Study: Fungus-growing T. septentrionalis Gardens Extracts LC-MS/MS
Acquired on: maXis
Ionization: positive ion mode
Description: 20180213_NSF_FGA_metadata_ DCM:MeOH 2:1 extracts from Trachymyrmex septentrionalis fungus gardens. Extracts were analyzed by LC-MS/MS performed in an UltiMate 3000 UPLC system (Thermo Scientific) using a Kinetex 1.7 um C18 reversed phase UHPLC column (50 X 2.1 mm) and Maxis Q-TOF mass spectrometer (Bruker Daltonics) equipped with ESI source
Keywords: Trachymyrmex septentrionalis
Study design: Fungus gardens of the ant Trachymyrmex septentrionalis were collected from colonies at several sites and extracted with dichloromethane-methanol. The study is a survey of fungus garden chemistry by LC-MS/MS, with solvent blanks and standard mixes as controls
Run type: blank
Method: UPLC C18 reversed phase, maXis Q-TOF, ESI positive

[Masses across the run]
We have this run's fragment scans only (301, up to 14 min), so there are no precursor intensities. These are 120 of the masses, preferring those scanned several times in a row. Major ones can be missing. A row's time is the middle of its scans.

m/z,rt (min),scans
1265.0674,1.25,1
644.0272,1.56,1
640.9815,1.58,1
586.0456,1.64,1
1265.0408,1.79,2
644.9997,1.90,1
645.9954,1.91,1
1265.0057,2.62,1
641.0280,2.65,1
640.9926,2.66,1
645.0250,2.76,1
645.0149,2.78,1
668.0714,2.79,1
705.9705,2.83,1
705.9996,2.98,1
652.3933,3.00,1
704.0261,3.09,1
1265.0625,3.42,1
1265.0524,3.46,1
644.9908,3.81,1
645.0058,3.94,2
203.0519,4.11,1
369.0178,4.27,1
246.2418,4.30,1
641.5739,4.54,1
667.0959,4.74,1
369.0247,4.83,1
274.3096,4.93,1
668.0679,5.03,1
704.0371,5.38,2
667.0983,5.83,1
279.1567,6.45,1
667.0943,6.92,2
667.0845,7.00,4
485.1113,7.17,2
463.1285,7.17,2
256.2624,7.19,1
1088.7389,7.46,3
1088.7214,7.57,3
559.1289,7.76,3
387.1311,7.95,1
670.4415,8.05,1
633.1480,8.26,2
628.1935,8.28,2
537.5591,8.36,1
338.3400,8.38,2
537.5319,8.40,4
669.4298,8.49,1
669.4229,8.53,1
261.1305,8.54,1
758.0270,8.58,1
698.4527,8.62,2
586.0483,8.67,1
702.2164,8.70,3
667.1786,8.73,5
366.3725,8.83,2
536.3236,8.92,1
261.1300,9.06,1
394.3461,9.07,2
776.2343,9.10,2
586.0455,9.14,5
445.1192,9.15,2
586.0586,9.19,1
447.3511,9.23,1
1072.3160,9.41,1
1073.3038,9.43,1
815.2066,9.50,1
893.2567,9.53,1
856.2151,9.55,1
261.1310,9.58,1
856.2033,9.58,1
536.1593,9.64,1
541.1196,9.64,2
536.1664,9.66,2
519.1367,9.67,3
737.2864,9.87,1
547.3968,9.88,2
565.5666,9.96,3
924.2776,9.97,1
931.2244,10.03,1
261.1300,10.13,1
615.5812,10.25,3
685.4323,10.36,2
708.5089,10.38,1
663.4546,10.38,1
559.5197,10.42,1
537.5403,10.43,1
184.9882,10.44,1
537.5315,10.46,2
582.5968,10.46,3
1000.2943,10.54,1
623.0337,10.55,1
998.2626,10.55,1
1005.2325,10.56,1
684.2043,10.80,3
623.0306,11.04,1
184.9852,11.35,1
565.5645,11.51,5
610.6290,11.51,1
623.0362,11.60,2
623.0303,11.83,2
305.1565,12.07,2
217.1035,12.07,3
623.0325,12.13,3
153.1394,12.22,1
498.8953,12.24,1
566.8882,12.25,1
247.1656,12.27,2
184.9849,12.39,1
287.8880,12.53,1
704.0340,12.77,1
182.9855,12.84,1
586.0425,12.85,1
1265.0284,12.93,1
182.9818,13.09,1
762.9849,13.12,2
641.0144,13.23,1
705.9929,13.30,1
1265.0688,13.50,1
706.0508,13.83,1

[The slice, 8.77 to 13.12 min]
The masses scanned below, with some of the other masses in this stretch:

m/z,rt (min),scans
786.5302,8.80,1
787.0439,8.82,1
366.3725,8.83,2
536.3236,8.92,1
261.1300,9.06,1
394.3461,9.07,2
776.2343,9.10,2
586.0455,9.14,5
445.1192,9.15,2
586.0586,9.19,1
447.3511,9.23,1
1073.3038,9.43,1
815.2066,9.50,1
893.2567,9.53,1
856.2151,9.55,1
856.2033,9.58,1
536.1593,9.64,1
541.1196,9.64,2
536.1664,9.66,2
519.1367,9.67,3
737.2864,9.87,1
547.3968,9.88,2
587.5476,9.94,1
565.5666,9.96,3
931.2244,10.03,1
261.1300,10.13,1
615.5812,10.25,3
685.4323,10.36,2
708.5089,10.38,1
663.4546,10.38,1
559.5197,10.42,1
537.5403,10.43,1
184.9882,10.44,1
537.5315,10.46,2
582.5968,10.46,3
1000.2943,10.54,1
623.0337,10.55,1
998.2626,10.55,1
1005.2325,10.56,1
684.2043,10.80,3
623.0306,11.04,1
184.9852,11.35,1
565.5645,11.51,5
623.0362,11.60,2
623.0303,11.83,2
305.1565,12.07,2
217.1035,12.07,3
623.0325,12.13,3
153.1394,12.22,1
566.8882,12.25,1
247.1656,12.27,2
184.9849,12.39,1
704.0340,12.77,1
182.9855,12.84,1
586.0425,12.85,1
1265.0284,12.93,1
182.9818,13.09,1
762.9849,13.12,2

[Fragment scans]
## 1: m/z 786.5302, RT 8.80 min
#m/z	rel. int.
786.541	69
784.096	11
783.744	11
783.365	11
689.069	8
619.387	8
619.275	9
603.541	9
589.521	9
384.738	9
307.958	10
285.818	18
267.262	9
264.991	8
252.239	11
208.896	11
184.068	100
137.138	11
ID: Ion formula probably C42H77NO10P+. Much of the strong signal is not assigned to this ion.

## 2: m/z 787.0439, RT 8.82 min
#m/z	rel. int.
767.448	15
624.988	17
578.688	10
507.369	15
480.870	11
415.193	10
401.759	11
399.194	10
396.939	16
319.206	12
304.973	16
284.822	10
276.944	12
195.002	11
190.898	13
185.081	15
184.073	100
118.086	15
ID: Mass differences fit C6H10O5 to 624.988. Low-mass fragments fit 118.086 C5H12NO2+.

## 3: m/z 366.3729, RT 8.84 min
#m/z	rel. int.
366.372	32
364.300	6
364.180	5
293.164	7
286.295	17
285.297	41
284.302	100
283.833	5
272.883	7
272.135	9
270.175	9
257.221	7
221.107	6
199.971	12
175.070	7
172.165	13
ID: Composition C24H48NO+; not identified further. This scan alone may not settle the call. Much of the strong signal is not assigned to this ion.

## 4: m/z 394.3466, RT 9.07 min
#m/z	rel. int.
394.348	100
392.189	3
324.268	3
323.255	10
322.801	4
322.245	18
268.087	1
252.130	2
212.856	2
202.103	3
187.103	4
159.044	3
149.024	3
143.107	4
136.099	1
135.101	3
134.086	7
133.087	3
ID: Ion formula probably C28H44N+. This scan alone may not settle the call.

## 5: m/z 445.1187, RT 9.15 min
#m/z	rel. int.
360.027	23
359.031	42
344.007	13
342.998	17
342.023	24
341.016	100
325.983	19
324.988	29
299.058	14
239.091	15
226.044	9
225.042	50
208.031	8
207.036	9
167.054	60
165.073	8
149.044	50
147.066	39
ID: Reads as siloxane background ion. Confidence 0.95.

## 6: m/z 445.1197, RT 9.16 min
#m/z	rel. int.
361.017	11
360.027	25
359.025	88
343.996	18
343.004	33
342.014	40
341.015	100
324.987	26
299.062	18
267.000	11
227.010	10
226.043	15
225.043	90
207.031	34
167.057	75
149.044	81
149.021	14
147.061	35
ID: Reads as siloxane background ion. Confidence 0.95.

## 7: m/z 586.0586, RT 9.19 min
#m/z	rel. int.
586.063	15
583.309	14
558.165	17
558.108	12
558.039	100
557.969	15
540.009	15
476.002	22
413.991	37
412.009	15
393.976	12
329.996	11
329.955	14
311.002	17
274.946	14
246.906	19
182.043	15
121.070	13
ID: Unassigned.

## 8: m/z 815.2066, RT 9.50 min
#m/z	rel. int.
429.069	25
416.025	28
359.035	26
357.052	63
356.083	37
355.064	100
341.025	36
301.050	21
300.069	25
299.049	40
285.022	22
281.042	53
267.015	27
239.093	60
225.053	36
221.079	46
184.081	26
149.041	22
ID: Reads as siloxane background ion. This scan alone may not settle the call. Confidence 0.93.

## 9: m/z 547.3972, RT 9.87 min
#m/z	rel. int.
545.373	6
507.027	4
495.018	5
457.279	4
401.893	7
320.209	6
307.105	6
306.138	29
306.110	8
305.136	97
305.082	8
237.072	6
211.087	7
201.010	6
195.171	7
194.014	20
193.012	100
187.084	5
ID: Composition C33H55O6+; not identified further. This scan alone may not settle the call.

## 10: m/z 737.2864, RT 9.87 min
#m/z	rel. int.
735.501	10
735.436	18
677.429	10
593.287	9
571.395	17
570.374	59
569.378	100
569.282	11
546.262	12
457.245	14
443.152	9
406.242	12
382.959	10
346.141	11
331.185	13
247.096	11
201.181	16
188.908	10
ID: No annotation.

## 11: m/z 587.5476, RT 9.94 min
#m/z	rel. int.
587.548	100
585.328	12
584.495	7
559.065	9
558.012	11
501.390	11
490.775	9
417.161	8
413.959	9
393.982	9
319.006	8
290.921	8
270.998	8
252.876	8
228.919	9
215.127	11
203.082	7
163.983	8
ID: Composition C36H72N2NaO2+; not identified further. Another ion of the same compound would help confirm this.

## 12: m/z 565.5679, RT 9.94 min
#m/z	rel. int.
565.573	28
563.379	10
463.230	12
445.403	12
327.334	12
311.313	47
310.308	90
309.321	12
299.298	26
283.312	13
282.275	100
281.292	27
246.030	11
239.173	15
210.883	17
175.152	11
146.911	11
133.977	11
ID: Composition C36H73N2O2+; not identified further. This scan alone may not settle the call. Much of the strong signal is not assigned to this ion.

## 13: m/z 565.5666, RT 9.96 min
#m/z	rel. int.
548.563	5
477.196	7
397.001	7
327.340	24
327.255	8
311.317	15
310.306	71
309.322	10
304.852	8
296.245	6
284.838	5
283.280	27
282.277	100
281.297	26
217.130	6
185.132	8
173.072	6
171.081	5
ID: Tentatively N-[2-(hexadecanoylamino)ethyl]octadecanamide, CCCCCCCCCCCCCCCCCC(=O)NCCNC(=O)CCCCCCCCCCCCCCC or a related isomer (C36H72N2O2, [M+H]+). Confidence 0.52.
Ranked candidates for C36H72N2O2 [M+H]+: N-[2-(hexadecanoylamino)ethyl]octadecanamide, CCCCCCCCCCCCCCCCCC(=O)NCCNC(=O)CCCCCCCCCCCCCCC 0.36; other 0.64
Fragment ions: m/z 185.132 C14H17+; m/z 281.297 C18H37N2+; m/z 282.277 C18H36NO+

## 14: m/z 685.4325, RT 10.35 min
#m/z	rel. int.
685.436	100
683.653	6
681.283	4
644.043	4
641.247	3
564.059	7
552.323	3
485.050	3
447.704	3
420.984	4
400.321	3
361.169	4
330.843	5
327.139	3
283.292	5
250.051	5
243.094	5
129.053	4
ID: Ion formula probably C42H63NaO4P+. Another ion of the same compound would help confirm this.

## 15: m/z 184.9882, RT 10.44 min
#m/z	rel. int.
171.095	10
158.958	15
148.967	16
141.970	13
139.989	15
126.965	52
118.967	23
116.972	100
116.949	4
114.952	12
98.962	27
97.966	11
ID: Reads as inorganic or metal-containing ion. Confidence 0.80.

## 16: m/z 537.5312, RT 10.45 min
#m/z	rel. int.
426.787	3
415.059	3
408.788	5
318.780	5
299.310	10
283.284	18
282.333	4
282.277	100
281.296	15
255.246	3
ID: Likely formula C34H68N2O2 ([M+H]+, ion C34H69N2O2+). This scan alone may not settle the call. Confidence 0.91.
Ranked candidates for C34H68N2O2 [M+H]+: N-[2-(hexadecanoylamino)ethyl]hexadecanamide, CCCCCCCCCCCCCCCC(=O)NCCNC(=O)CCCCCCCCCCCCCCC 0.45; other 0.55
Fragment ions: m/z 281.296 C18H37N2+; m/z 282.277 C18H36NO+

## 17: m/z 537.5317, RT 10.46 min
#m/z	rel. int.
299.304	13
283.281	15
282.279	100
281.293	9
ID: Likely formula C34H68N2O2 ([M+H]+, ion C34H69N2O2+). This scan alone may not settle the call. Confidence 0.92.
Ranked candidates for C34H68N2O2 [M+H]+: N-[2-(hexadecanoylamino)ethyl]hexadecanamide, CCCCCCCCCCCCCCCC(=O)NCCNC(=O)CCCCCCCCCCCCCCC 0.45; other 0.55
Fragment ions: m/z 282.279 C18H36NO+; m/z 299.304 C18H39N2O+

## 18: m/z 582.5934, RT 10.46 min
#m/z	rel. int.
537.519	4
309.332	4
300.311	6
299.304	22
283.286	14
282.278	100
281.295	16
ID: Tentatively N-[2-(hexadecanoylamino)ethyl]octadecanamide, CCCCCCCCCCCCCCCCCC(=O)NCCNC(=O)CCCCCCCCCCCCCCC or a related isomer (C36H72N2O2, [M+NH4]+). Confidence 0.69.
Fragment ions: m/z 281.295 C18H37N2+; m/z 282.278 C18H36NO+; m/z 299.304 C18H39N2O+

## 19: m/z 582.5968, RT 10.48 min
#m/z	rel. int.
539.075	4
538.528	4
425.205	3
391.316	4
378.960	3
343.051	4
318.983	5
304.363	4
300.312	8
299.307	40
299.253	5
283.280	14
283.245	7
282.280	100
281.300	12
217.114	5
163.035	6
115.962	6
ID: Tentatively N-[2-(hexadecanoylamino)ethyl]octadecanamide, CCCCCCCCCCCCCCCCCC(=O)NCCNC(=O)CCCCCCCCCCCCCCC or a related isomer (C36H72N2O2, [M+NH4]+). This scan alone may not settle the call. Confidence 0.67.
Fragment ions: m/z 282.280 C18H36NO+; m/z 299.307 C18H39N2O+; m/z 538.528 C33H68N3O2+ (C3H8 lost)

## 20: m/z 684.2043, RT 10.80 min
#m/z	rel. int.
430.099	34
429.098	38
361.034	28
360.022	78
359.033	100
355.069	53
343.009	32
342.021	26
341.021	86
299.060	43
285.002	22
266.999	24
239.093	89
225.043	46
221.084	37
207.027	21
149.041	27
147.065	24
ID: Reads as siloxane background ion. Confidence 0.95.

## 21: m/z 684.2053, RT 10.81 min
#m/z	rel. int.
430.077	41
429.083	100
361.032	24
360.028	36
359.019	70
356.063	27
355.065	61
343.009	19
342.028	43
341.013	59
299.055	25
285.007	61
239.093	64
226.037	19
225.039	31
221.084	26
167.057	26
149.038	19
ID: Reads as siloxane background ion. This scan alone may not settle the call. Confidence 0.93.

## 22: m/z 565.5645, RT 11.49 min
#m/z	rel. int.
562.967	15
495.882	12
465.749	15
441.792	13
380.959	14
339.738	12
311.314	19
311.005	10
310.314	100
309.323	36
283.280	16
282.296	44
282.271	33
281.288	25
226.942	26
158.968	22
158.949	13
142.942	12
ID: Ion formula probably C36H73N2O2+. Much of the strong signal is not assigned to this ion.

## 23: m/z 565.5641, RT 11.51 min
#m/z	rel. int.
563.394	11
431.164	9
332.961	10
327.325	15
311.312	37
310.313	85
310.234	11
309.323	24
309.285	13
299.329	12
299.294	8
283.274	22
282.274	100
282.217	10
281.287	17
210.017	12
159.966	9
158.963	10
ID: Composition C36H73N2O2+; not identified further. This scan alone may not settle the call. Much of the strong signal is not assigned to this ion.

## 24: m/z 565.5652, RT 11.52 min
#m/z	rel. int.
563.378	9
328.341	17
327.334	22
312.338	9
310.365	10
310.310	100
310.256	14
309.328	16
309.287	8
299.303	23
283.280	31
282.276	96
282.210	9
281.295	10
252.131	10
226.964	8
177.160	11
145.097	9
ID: Likely formula C36H72N2O2 ([M+H]+, ion C36H73N2O2+). Much of the strong signal is not assigned to this ion.

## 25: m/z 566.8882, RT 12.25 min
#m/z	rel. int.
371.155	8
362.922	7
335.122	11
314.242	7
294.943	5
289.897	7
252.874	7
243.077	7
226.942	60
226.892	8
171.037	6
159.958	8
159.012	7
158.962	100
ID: Reads as salt cluster ion. This scan alone may not settle the call. Confidence 0.72.

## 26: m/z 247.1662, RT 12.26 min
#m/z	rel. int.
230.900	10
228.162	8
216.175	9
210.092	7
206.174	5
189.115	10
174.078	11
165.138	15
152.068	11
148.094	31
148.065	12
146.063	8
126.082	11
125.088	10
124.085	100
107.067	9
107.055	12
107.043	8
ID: Composition C12H19N6+; not identified further. This scan alone may not settle the call. Much of the strong signal is not assigned to this ion.

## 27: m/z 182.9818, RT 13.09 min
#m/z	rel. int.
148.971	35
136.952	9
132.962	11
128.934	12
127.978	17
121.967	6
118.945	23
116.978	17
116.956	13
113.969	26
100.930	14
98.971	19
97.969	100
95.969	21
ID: Reads as inorganic or metal-containing ion. Confidence 0.80.

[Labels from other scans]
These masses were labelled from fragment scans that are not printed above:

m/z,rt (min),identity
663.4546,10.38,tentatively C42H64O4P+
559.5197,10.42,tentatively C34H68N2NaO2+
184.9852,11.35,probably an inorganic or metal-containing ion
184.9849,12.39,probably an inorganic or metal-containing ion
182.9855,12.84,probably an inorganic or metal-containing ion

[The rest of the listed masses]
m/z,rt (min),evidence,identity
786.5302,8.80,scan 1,tentatively C42H77NO10P+ (the spectrum may be mixed)
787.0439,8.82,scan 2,unlabelled
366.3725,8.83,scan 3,probably C24H48NO+ (the spectrum may be mixed)
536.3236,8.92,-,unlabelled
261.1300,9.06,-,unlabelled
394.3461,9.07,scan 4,tentatively C28H44N+
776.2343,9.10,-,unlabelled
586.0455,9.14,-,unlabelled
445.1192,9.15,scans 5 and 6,probably a siloxane background ion
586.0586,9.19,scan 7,unlabelled
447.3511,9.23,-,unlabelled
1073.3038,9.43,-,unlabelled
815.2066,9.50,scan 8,probably a siloxane background ion
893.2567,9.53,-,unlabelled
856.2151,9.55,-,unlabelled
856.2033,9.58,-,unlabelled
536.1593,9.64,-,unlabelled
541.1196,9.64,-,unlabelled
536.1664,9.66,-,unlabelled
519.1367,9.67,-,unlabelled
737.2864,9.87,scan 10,unlabelled
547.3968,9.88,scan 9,probably C33H55O6+
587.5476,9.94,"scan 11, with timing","probably [M+Na]+ of the molecule that gives 565.5666 (tentatively N-[2-(hexadecanoylamino)ethyl]octadecanamide or an isomer), usually a lab contaminant"
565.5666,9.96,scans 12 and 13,"tentatively N-[2-(hexadecanoylamino)ethyl]octadecanamide or an isomer, C36H72N2O2 [M+H]+, usually a lab contaminant"
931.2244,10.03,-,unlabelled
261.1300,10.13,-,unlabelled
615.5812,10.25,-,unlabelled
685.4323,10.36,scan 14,tentatively C42H63NaO4P+
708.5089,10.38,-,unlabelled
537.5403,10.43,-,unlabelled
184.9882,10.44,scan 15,probably an inorganic or metal-containing ion
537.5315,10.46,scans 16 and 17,probably C34H68N2O2 [M+H]+
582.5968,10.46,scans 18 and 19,"tentatively N-[2-(hexadecanoylamino)ethyl]octadecanamide or an isomer, C36H72N2O2 [M+NH4]+, usually a lab contaminant"
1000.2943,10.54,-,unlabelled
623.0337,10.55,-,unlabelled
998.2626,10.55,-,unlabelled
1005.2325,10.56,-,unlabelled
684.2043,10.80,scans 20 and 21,probably a siloxane background ion
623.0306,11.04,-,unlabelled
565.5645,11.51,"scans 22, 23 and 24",probably C36H72N2O2 [M+H]+ (the spectrum may be mixed)
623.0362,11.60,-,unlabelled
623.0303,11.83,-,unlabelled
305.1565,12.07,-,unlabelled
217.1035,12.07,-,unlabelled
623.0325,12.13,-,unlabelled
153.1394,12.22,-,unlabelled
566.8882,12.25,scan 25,probably a salt cluster ion
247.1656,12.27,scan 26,probably C12H19N6+ (the spectrum may be mixed)
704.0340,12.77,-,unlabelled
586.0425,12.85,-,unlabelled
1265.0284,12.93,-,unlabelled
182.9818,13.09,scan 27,probably an inorganic or metal-containing ion
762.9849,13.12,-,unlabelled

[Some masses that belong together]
- At 9.96 min, 2 masses probably come from one molecule, tentatively N-[2-(hexadecanoylamino)ethyl]octadecanamide or an isomer (C36H72N2O2), usually a lab contaminant: 565.5666 [M+H]+ and 587.5476 [M+Na]+.